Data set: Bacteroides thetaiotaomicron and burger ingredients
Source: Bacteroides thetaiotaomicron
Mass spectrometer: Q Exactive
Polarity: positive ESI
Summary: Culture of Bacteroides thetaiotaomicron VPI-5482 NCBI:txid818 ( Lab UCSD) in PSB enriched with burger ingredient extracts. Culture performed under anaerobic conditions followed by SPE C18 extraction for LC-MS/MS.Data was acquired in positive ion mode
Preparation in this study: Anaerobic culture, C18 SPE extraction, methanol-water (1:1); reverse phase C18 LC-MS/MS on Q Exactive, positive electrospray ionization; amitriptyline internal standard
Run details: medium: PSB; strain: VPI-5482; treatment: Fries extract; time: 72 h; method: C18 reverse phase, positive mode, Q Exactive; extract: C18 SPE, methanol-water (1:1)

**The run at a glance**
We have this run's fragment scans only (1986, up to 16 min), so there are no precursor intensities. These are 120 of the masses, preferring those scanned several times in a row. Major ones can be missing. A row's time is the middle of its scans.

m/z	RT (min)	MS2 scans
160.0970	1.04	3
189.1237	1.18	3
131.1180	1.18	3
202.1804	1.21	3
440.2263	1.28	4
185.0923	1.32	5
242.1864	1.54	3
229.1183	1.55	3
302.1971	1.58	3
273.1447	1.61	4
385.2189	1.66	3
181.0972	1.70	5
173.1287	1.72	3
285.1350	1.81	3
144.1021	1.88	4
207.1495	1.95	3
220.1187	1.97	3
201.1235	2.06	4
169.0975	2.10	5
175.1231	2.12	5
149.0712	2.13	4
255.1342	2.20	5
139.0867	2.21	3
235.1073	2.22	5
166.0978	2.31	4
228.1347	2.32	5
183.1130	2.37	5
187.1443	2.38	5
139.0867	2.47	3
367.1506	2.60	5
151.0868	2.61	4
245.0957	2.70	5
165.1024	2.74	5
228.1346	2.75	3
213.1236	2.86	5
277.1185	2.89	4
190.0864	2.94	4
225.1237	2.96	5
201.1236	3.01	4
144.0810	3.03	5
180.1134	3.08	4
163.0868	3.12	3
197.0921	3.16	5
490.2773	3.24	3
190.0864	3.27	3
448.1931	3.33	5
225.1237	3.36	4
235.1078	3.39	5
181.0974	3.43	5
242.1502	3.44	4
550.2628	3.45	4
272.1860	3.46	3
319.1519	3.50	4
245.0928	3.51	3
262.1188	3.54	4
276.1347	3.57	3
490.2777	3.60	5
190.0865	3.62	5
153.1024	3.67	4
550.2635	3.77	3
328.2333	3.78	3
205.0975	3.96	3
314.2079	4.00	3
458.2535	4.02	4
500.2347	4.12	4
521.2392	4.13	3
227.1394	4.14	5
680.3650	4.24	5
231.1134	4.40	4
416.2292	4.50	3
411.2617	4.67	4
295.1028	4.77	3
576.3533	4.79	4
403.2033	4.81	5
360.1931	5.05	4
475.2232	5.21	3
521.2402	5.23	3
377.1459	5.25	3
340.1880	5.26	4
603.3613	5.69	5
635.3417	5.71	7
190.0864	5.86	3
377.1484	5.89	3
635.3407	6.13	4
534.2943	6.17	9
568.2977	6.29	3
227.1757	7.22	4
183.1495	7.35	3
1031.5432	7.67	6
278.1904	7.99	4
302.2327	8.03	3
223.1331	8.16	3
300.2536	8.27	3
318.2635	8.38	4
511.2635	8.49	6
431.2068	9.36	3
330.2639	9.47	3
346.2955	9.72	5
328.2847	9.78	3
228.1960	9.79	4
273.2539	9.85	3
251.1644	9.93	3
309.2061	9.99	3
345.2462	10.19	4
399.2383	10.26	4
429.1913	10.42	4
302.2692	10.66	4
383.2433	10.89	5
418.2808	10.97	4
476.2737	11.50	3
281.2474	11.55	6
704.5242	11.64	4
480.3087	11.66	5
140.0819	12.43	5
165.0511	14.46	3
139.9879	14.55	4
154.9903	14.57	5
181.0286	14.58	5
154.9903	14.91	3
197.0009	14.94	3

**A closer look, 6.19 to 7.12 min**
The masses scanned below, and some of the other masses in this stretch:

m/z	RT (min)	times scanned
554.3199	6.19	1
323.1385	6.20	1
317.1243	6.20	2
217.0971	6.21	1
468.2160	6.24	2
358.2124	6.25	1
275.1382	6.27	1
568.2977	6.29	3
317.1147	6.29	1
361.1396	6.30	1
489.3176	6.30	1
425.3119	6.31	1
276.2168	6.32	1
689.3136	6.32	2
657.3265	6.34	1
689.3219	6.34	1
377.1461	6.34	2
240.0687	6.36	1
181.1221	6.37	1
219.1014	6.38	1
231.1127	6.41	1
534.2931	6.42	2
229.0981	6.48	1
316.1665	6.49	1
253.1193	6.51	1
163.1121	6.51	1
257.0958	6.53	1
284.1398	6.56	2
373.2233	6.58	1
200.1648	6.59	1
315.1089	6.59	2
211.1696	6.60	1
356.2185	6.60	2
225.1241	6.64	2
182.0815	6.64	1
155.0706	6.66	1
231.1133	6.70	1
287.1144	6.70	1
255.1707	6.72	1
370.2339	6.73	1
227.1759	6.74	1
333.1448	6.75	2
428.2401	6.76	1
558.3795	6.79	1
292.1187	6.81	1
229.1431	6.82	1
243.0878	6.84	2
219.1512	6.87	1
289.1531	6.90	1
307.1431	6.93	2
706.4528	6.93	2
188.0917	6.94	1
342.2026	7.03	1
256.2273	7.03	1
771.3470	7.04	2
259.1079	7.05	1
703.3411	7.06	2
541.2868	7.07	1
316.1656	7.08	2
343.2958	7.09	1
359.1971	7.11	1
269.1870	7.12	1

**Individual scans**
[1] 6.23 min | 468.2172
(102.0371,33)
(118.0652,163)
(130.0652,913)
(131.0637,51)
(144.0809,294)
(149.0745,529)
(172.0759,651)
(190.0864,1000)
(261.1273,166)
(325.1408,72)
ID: Fragments with one fitting formula: 144.0809 C10H10N+, 130.0652 C9H8N+, 118.0652 C8H8N+. Often a marker: 130.0652 (indole methylene); isomers are possible. Ranked ion formulas (unconfirmed): C22H34N3O6S+, score 0.49. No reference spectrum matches.

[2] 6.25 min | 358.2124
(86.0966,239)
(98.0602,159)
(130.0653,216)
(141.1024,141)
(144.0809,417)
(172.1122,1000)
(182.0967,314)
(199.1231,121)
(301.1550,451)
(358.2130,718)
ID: Ion C20H28N3O3+, likely [M+H]+ of C20H27N3O3; structure open.
Assigned peaks:
  86.0966 C5H12N+
  98.0602 C5H8NO+
  130.0653 C9H8N+
  141.1024 C7H13N2O+
  144.0809 C10H10N+
  172.1122 C12H14N+
  182.0967 C13H12N+
  199.1231 C13H15N2+
  301.1550 C17H21N2O3+
  358.2130 C20H28N3O3+ (precursor)

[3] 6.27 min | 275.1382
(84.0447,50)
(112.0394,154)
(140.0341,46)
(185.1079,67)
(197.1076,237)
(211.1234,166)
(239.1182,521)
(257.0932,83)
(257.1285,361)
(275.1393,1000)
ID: Mass differences fit H2O to 257.1285, 2 H2O to 239.1182. Ranked ion formulas (unconfirmed): C15H19N2O3+, score 0.86. If right, neutral C15H18N2O3, [M+H]+. If C15H19N2O3+: fragment formulas: 257.1285 C15H17N2O2+, 239.1182 C15H15N2O+, 211.1234 C14H15N2+, 197.1076 C13H13N2+, 185.1079 C12H13N2+, 140.0341 C6H6NO3+, 112.0394 C5H6NO2+, 84.0447 C4H6NO+. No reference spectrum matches.

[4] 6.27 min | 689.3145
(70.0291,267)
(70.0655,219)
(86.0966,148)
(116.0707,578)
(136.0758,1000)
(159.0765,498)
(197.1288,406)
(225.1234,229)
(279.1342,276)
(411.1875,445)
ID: Ion C32H45N6O11+, likely [M+H]+ of C32H44N6O11; structure open.
Assigned peaks:
  70.0291 C3H4NO+
  70.0655 C4H8N+
  86.0966 C5H12N+
  116.0707 C5H10NO2+
  136.0758 C8H10NO+
  159.0765 C6H11N2O3+
  197.1288 C10H17N2O2+
  225.1234 C11H17N2O3+
  279.1342 C14H19N2O4+

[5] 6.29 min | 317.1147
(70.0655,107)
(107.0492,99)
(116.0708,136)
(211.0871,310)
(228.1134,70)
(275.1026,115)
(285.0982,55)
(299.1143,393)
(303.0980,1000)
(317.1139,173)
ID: Fragments with one fitting formula: 116.0708 C5H10NO2+, 107.0492 C7H7O+, 70.0655 C4H8N+. No confident formula. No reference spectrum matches.

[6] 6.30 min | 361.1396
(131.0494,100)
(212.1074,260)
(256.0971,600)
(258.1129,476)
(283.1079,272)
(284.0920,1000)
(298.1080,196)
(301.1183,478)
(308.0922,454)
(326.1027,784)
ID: Formula only (level 4): C18H20N2O6, [M+H]+.
Assigned peaks:
  131.0494 C9H7O+
  212.1074 C14H14NO+
  256.0971 C15H14NO3+
  258.1129 C15H16NO3+
  283.1079 C16H15N2O3+
  284.0920 C16H14NO4+
  298.1080 C17H16NO4+
  301.1183 C16H17N2O4+
  308.0922 C18H14NO4+
  326.1027 C18H16NO5+

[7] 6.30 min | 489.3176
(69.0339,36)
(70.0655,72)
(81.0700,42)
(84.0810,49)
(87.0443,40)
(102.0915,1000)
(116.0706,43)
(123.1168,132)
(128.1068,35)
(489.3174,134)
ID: Ranked ion formulas (unconfirmed): C24H45N2O8+, score 0.68. If C24H45N2O8+: fragments: 123.1168 C9H15+, 116.0706 C5H10NO2+, 102.0915 C5H12NO+, 84.0810 C5H10N+, 81.0700 C6H9+, 70.0655 C4H8N+. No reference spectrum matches.

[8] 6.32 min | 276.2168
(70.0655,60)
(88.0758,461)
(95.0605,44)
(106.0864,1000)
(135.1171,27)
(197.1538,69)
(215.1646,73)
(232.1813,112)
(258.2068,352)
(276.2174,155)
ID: Ion C14H30NO4+, likely [M+H]+ of C14H29NO4; structure open. Class: Fatty Acyls.
Assigned peaks:
  70.0655 C4H8N+
  88.0758 C4H10NO+
  106.0864 C4H12NO2+
  197.1538 C12H21O2+
  215.1646 C12H23O3+
  258.2068 C14H28NO3+
  276.2174 C14H30NO4+ (precursor)

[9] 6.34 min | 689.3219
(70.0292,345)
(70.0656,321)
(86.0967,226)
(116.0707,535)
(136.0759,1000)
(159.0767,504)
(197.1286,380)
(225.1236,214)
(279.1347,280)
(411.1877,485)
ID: Fragments with one fitting formula: 159.0767 C6H11N2O3+, 136.0759 C8H10NO+, 116.0707 C5H10NO2+, 86.0967 C5H12N+, 70.0656 C4H8N+, 70.0292 C3H4NO+. Often a marker: 136.0759 (tyrosine immonium), 86.0967 (leucine or isoleucine immonium), 70.0656 (proline immonium); isomers are possible. Ranked ion formulas (unconfirmed): C42H45N2O7+, score 0.09. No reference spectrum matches.

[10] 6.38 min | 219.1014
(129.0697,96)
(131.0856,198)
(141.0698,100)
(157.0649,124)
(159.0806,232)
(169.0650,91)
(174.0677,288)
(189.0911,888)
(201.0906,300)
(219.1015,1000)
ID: Composition C13H15O3+; not identified further.
Assigned peaks:
  129.0697 C10H9+
  131.0856 C10H11+
  141.0698 C11H9+
  157.0649 C11H9O+
  159.0806 C11H11O+
  169.0650 C12H9O+
  174.0677 C11H10O2+•
  189.0911 C12H13O2+
  201.0906 C13H13O2+
  219.1015 C13H15O3+ (precursor)

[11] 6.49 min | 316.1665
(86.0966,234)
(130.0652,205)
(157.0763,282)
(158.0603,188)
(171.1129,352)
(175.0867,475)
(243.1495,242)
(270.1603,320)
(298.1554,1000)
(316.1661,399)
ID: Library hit: CC(C)CC1NC(=O)C2CC3(O)c4ccccc4NC3N2C1=O; C17H21N3O3; [M+H]+. Isomers are not excluded.
Assigned peaks:
  86.0966 C5H12N+
  130.0652 C9H8N+
  157.0763 C10H9N2+
  158.0603 C10H8NO+
  171.1129 C8H15N2O2+
  175.0867 C10H11N2O+
  243.1495 C15H19N2O+
  270.1603 C16H20N3O+
  298.1554 C17H20N3O2+
  316.1661 C17H22N3O3+ (precursor)

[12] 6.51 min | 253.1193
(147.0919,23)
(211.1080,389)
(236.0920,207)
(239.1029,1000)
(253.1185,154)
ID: Ion C12H17N2O4+, likely [M+H]+ of C12H16N2O4; structure open.
Assigned peaks:
  211.1080 C10H15N2O3+
  236.0920 C12H14NO4+
  239.1029 C11H15N2O4+
  253.1185 C12H17N2O4+ (precursor)

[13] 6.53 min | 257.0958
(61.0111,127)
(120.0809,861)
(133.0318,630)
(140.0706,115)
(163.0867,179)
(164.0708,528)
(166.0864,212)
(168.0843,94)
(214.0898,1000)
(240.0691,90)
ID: Ion C11H17N2O3S+, likely [M+H]+ of C11H16N2O3S; structure open.
Assigned peaks:
  61.0111 C2H5S+
  120.0809 C8H10N+
  133.0318 C5H9O2S+
  140.0706 C7H10NO2+
  163.0867 C9H11N2O+
  164.0708 C9H10NO2+
  166.0864 C9H12NO2+
  168.0843 C9H14NS+
  214.0898 C10H16NO2S+
  240.0691 C11H14NO3S+

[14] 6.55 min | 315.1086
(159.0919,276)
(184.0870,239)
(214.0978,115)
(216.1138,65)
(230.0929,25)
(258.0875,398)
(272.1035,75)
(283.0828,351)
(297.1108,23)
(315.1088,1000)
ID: Ion C15H15N4O4+, likely [M+H]+ of C15H14N4O4; structure open.
Assigned peaks:
  159.0919 C10H11N2+
  184.0870 C11H10N3+
  214.0978 C12H12N3O+
  216.1138 C12H14N3O+
  230.0929 C12H12N3O2+
  258.0875 C13H12N3O3+
  272.1035 C14H14N3O3+
  283.0828 C14H11N4O3+
  315.1088 C15H15N4O4+ (precursor)

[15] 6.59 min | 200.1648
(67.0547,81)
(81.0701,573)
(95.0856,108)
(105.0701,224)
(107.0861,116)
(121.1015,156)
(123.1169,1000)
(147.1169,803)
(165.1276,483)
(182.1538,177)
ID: Composition C11H22NO2+; not identified further.
Assigned peaks:
  67.0547 C5H7+
  81.0701 C6H9+
  95.0856 C7H11+
  105.0701 C8H9+
  107.0861 C8H11+
  121.1015 C9H13+
  123.1169 C9H15+
  147.1169 C11H15+
  165.1276 C11H17O+
  182.1538 C11H20NO+

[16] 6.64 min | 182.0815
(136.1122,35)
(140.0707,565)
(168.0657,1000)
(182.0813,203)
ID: Ion C9H12NO3+, likely [M+H]+ of C9H11NO3; structure open. Class: Pyridines and derivatives.
Assigned peaks:
  140.0707 C7H10NO2+
  168.0657 C8H10NO3+
  182.0813 C9H12NO3+ (precursor)

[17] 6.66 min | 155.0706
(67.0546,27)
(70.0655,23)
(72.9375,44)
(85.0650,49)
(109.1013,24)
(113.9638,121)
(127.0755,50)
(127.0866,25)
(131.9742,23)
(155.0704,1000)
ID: Mass differences fit CO to 127.0755. Fragments with one fitting formula: 127.0755 C7H11O2+, 85.0650 C5H9O+, 67.0546 C5H7+. No confident formula. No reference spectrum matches.

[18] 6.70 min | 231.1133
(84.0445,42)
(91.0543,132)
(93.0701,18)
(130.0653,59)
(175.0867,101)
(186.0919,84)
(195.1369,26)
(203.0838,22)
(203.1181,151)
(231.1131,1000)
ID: Composition C13H15N2O2+; not identified further.
Assigned peaks:
  84.0445 C4H6NO+
  91.0543 C7H7+
  93.0701 C7H9+
  130.0653 C9H8N+
  175.0867 C10H11N2O+
  186.0919 C12H12NO+
  203.1181 C12H15N2O+
  231.1131 C13H15N2O2+ (precursor)
Structure candidates, most likely first:
  12% 3-benzyl-6-(2-hydroxyethyl)piperazine-2,5-dione, O=C1NC(Cc2ccccc2)C(=O)NC1CCO as [M+H-H2O]+
  6% O=C1NC2CCC(=O)N2C1Cc1ccccc1 as [M+H]+
  82% something else

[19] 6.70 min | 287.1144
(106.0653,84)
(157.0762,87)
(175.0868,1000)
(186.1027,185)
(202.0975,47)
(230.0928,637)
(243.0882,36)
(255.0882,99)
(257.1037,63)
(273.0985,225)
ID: Ion C14H15N4O3+, likely [M+H]+ of C14H14N4O3; structure open.
Assigned peaks:
  106.0653 C7H8N+
  157.0762 C10H9N2+
  175.0868 C10H11N2O+
  186.1027 C11H12N3+
  202.0975 C11H12N3O+
  230.0928 C12H12N3O2+
  255.0882 C13H11N4O2+
  257.1037 C13H13N4O2+
  273.0985 C13H13N4O3+
Structure candidates for C14H14N4O3 [M+H]+, most likely first:
  32% 10-(methoxymethyl)-7,8-dimethylbenzo[g]pteridine-2,4-dione, COCn1c2nc(=O)[nH]c(=O)c-2nc2cc(C)c(C)cc21
  8% 10-(2-hydroxyethyl)-7,8-dimethylbenzo[g]pteridine-2,4-dione, Cc1cc2nc3c(=O)[nH]c(=O)nc-3n(CCO)c2cc1C
  4% COCn1c(=O)nc(O)c2nc3cc(C)c(C)cc3nc21 (in silico)
  3% Cc1cc2c(cc1C)[n+]([O-])c1c(=O)n(C)c(=O)nc-1n2C
  53% something else

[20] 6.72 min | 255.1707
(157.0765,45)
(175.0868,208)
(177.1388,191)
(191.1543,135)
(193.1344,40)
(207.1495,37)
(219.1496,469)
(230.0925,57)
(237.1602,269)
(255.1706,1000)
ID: C13H23N2O3+ fits the precursor's mass; [M+H]+ of C13H22N2O3. Structure not assigned.
Assigned peaks:
  157.0765 C10H9N2+
  175.0868 C10H11N2O+
  177.1388 C11H17N2+
  191.1543 C12H19N2+
  193.1344 C11H17N2O+
  207.1495 C12H19N2O+
  219.1496 C13H19N2O+
  237.1602 C13H21N2O2+
  255.1706 C13H23N2O3+ (precursor)

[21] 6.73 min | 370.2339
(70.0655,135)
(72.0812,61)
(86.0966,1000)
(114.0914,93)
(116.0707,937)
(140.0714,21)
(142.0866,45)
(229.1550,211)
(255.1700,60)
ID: Ion C18H32N3O5+, likely [M+H]+ of C18H31N3O5; structure open.
Assigned peaks:
  70.0655 C4H8N+
  72.0812 C4H10N+
  86.0966 C5H12N+
  114.0914 C6H12NO+
  116.0707 C5H10NO2+
  142.0866 C7H12NO2+
  229.1550 C11H21N2O3+
  255.1700 C13H23N2O3+

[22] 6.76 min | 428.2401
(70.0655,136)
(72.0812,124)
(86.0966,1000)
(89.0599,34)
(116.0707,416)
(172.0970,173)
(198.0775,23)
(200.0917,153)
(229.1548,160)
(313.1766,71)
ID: Ion C20H34N3O7+, likely [M+H]+ of C20H33N3O7; structure open.
Assigned peaks:
  70.0655 C4H8N+
  72.0812 C4H10N+
  86.0966 C5H12N+
  116.0707 C5H10NO2+
  172.0970 C8H14NO3+
  200.0917 C9H14NO4+
  229.1548 C11H21N2O3+
  313.1766 C15H25N2O5+
Structure candidates for C20H33N3O7 [M+H]+, most likely first:
  13% CCC(C)C(NC(=O)C(NC(=O)CCC(=O)O)C(C)C)C(=O)N1CCCC1C(=O)O (in silico)
  10% CC(C)CC(NC(=O)C(NC(=O)CCC(=O)O)C(C)C)C(=O)N1CCCC1C(=O)O (in silico)
  77% something else

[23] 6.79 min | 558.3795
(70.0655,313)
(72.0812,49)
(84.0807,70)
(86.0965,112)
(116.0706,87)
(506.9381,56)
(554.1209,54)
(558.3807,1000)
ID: Ranked ion formulas (unconfirmed): C33H52NO6+, score 0.78. If C33H52NO6+: fragment formulas: 116.0706 C5H10NO2+, 86.0965 C5H12N+, 84.0807 C5H10N+, 72.0812 C4H10N+, 70.0655 C4H8N+. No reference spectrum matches.

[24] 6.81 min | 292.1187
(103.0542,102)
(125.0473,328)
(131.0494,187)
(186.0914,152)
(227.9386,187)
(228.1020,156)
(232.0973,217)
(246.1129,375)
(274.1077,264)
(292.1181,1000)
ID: Composition C15H18NO5+; not identified further.
Assigned peaks:
  103.0542 C8H7+
  125.0473 C6H7NO2+•
  131.0494 C9H7O+
  186.0914 C12H12NO+
  228.1020 C14H14NO2+
  232.0973 C13H14NO3+
  246.1129 C14H16NO3+
  274.1077 C15H16NO4+
  292.1181 C15H18NO5+ (precursor)

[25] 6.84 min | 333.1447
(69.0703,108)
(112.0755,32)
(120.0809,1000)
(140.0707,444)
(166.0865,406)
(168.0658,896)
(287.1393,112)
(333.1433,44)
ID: Composition C17H21N2O5+; not identified further.
Assigned peaks:
  69.0703 C5H9+
  120.0809 C8H10N+
  140.0707 C7H10NO2+
  166.0865 C9H12NO2+
  168.0658 C8H10NO3+
  287.1393 C16H19N2O3+
  333.1433 C17H21N2O5+ (precursor)

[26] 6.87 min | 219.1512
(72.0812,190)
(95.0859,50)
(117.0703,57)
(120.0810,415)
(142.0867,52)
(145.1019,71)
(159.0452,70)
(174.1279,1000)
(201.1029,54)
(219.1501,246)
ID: Fragments with one fitting formula: 174.1279 C12H16N+, 145.1019 C11H13+, 120.0810 C8H10N+, 117.0703 C9H9+, 72.0812 C4H10N+. Often a marker: 120.0810 (phenylalanine immonium); isomers are possible. No confident formula. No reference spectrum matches.

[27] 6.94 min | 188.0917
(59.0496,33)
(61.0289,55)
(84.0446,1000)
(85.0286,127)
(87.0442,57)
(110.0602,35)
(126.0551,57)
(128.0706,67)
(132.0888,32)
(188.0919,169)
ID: Composition C8H14NO4+; not identified further.
Assigned peaks:
  61.0289 C2H5O2+
  84.0446 C4H6NO+
  85.0286 C4H5O2+
  87.0442 C4H7O2+
  126.0551 C6H8NO2+
  128.0706 C6H10NO2+
  188.0919 C8H14NO4+ (precursor)

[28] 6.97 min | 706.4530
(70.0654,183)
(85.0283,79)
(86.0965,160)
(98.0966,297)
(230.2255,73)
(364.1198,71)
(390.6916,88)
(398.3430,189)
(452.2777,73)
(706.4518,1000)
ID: [M+H]+ of C39H63NO10; a weak lead is beta-Chaconine, CC1CCC2C(C)C3C(CC4C5CC=C6CC(OC7OC(CO)C(O)C(O)C7OC7OC(C)C(O)C(O)C7O)CCC6(C)C5CCC43C)N2C1 or something close to it.
Assigned peaks:
  70.0654 C4H8N+
  85.0283 C4H5O2+
  86.0965 C5H12N+
  98.0966 C6H12N+
  364.1198 C21H18NO5+
  398.3430 C27H44NO+
  452.2777 C25H40O7+•
  706.4518 C39H64NO10+ (precursor)
Structure candidates for C39H63NO10 [M+H]+, most likely first:
  31% beta-Chaconine, CC1CCC2C(C)C3C(CC4C5CC=C6CC(OC7OC(CO)C(O)C(O)C7OC7OC(C)C(O)C(O)C7O)CCC6(C)C5CCC43C)N2C1
  11% beta2-Chaconine, CC1CCC2C(C)C3C(CC4C5CC=C6CC(OC7OC(CO)C(OC8OC(C)C(O)C(O)C8O)C(O)C7O)CCC6(C)C5CCC43C)N2C1
  11% CC1CCC(C(C)C2(C)CCC3C2=CCC2C3CC=C3CC(OC4OC(CO)C(O)C(O)C4OC4OC(C)C(O)C(O)C4O)CCC32C)NC1
  47% something else

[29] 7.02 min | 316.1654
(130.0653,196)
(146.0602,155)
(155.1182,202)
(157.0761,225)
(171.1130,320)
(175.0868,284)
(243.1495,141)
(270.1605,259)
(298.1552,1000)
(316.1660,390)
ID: Level 2: C17H21N3O3 | [M+H]+ | CC(C)CC1NC(=O)C2CC3(O)c4ccccc4NC3N2C1=O Isomers are not excluded.
Assigned peaks:
  130.0653 C9H8N+
  146.0602 C9H8NO+
  155.1182 C8H15N2O+
  157.0761 C10H9N2+
  171.1130 C8H15N2O2+
  175.0868 C10H11N2O+
  243.1495 C15H19N2O+
  270.1605 C16H20N3O+
  298.1552 C17H20N3O2+
  316.1660 C17H22N3O3+ (precursor)

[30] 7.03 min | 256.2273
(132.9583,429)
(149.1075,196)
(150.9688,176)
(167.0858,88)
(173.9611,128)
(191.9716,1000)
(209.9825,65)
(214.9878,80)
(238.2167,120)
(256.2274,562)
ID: Mass differences fit H2O to 238.2167. No confident formula. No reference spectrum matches.

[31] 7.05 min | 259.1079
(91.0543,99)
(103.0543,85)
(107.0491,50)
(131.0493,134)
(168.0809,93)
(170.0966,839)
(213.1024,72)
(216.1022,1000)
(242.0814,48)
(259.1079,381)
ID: Ion C14H15N2O3+, likely [M+H]+ of C14H14N2O3; structure open.
Assigned peaks:
  91.0543 C7H7+
  103.0543 C8H7+
  107.0491 C7H7O+
  131.0493 C9H7O+
  168.0809 C12H10N+
  170.0966 C12H12N+
  213.1024 C13H13N2O+
  216.1022 C13H14NO2+
  242.0814 C14H12NO3+
  259.1079 C14H15N2O3+ (precursor)
Structure candidates for C14H14N2O3 [M+H]+, most likely first:
  13% NC(=O)c1ccn(C(Cc2ccccc2)C(=O)O)c1 (in silico)
  87% something else

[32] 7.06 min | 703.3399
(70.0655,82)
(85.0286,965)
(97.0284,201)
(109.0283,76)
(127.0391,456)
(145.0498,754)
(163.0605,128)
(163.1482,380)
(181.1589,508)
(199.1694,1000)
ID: Ion formula probably C30H55O18+. Another ion of the same compound would help confirm this.
Assigned peaks:
  85.0286 C4H5O2+
  97.0284 C5H5O2+
  109.0283 C6H5O2+
  127.0391 C6H7O3+
  145.0498 C6H9O4+
  163.0605 C6H11O5+
  163.1482 C12H19+
  181.1589 C12H21O+
  199.1694 C12H23O2+

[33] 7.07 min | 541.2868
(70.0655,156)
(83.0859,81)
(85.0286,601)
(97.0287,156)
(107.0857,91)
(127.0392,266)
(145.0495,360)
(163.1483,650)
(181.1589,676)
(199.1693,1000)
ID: Fragments with one fitting formula: 163.1483 C12H19+, 127.0392 C6H7O3+, 107.0857 C8H11+, 97.0287 C5H5O2+, 85.0286 C4H5O2+, 83.0859 C6H11+, 70.0655 C4H8N+. Often a marker: 70.0655 (proline immonium); isomers are possible. No confident formula. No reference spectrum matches.

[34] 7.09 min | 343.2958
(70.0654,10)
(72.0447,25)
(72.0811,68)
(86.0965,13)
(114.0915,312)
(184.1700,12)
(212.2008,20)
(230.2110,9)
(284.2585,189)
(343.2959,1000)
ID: Composition C19H39N2O3+; not identified further.
Assigned peaks:
  72.0447 C3H6NO+
  72.0811 C4H10N+
  86.0965 C5H12N+
  114.0915 C6H12NO+
  212.2008 C13H26NO+
  284.2585 C17H34NO2+
  343.2959 C19H39N2O3+ (precursor)

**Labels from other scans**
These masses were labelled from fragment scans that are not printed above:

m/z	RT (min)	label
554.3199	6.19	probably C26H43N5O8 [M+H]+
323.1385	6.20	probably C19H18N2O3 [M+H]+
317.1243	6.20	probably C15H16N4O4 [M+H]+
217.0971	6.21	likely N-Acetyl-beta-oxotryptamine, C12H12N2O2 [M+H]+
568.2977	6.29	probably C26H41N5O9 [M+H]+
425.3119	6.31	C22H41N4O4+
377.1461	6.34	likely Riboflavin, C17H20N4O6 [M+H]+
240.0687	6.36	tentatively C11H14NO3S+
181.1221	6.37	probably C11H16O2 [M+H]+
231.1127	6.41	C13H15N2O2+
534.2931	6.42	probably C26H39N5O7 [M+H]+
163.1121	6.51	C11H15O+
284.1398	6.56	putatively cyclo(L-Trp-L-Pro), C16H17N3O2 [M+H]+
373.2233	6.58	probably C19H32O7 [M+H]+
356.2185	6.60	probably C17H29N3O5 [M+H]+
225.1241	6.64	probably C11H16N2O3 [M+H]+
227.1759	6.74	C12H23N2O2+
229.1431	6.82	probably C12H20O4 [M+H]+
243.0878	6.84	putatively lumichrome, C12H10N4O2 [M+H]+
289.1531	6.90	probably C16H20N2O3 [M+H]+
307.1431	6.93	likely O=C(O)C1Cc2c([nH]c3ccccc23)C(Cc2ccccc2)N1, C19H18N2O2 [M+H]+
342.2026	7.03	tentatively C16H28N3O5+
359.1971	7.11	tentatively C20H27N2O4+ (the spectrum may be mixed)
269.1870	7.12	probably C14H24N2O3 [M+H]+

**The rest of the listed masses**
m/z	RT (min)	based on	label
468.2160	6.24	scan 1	not assigned
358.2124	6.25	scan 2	probably C20H27N3O3 [M+H]+
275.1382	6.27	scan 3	not assigned
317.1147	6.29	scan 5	not assigned
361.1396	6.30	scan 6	probably C18H20N2O6 [M+H]+
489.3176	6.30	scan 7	not assigned
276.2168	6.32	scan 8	probably C14H29NO4 [M+H]+
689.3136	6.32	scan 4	probably C32H44N6O11 [M+H]+
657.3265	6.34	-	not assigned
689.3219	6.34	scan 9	not assigned
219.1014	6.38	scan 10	C13H15O3+
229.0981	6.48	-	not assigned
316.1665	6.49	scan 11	putatively CC(C)CC1NC(=O)C2CC3(O)c4ccccc4NC3N2C1=O or an isomer, C17H21N3O3 [M+H]+
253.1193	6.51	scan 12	probably C12H16N2O4 [M+H]+
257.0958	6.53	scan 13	probably C11H16N2O3S [M+H]+
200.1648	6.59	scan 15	C11H22NO2+
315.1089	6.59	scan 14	probably C15H14N4O4 [M+H]+
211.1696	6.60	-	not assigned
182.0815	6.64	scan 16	probably C9H11NO3 [M+H]+
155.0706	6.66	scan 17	not assigned
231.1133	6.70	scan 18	C13H15N2O2+
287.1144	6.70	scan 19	probably C14H14N4O3 [M+H]+
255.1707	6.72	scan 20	probably C13H22N2O3 [M+H]+
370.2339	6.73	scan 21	probably C18H31N3O5 [M+H]+
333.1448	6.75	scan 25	C17H21N2O5+
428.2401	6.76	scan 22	probably C20H33N3O7 [M+H]+
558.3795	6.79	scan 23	not assigned
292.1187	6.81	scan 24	C15H18NO5+
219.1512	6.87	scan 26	not assigned
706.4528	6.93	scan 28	tentatively beta-Chaconine or an isomer, C39H63NO10 [M+H]+
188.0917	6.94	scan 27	C8H14NO4+
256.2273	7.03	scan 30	not assigned
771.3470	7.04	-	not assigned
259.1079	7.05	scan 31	probably C14H14N2O3 [M+H]+
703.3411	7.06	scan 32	tentatively C30H55O18+
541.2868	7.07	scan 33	not assigned
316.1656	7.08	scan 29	putatively CC(C)CC1NC(=O)C2CC3(O)c4ccccc4NC3N2C1=O or an isomer, C17H21N3O3 [M+H]+
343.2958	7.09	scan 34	C19H39N2O3+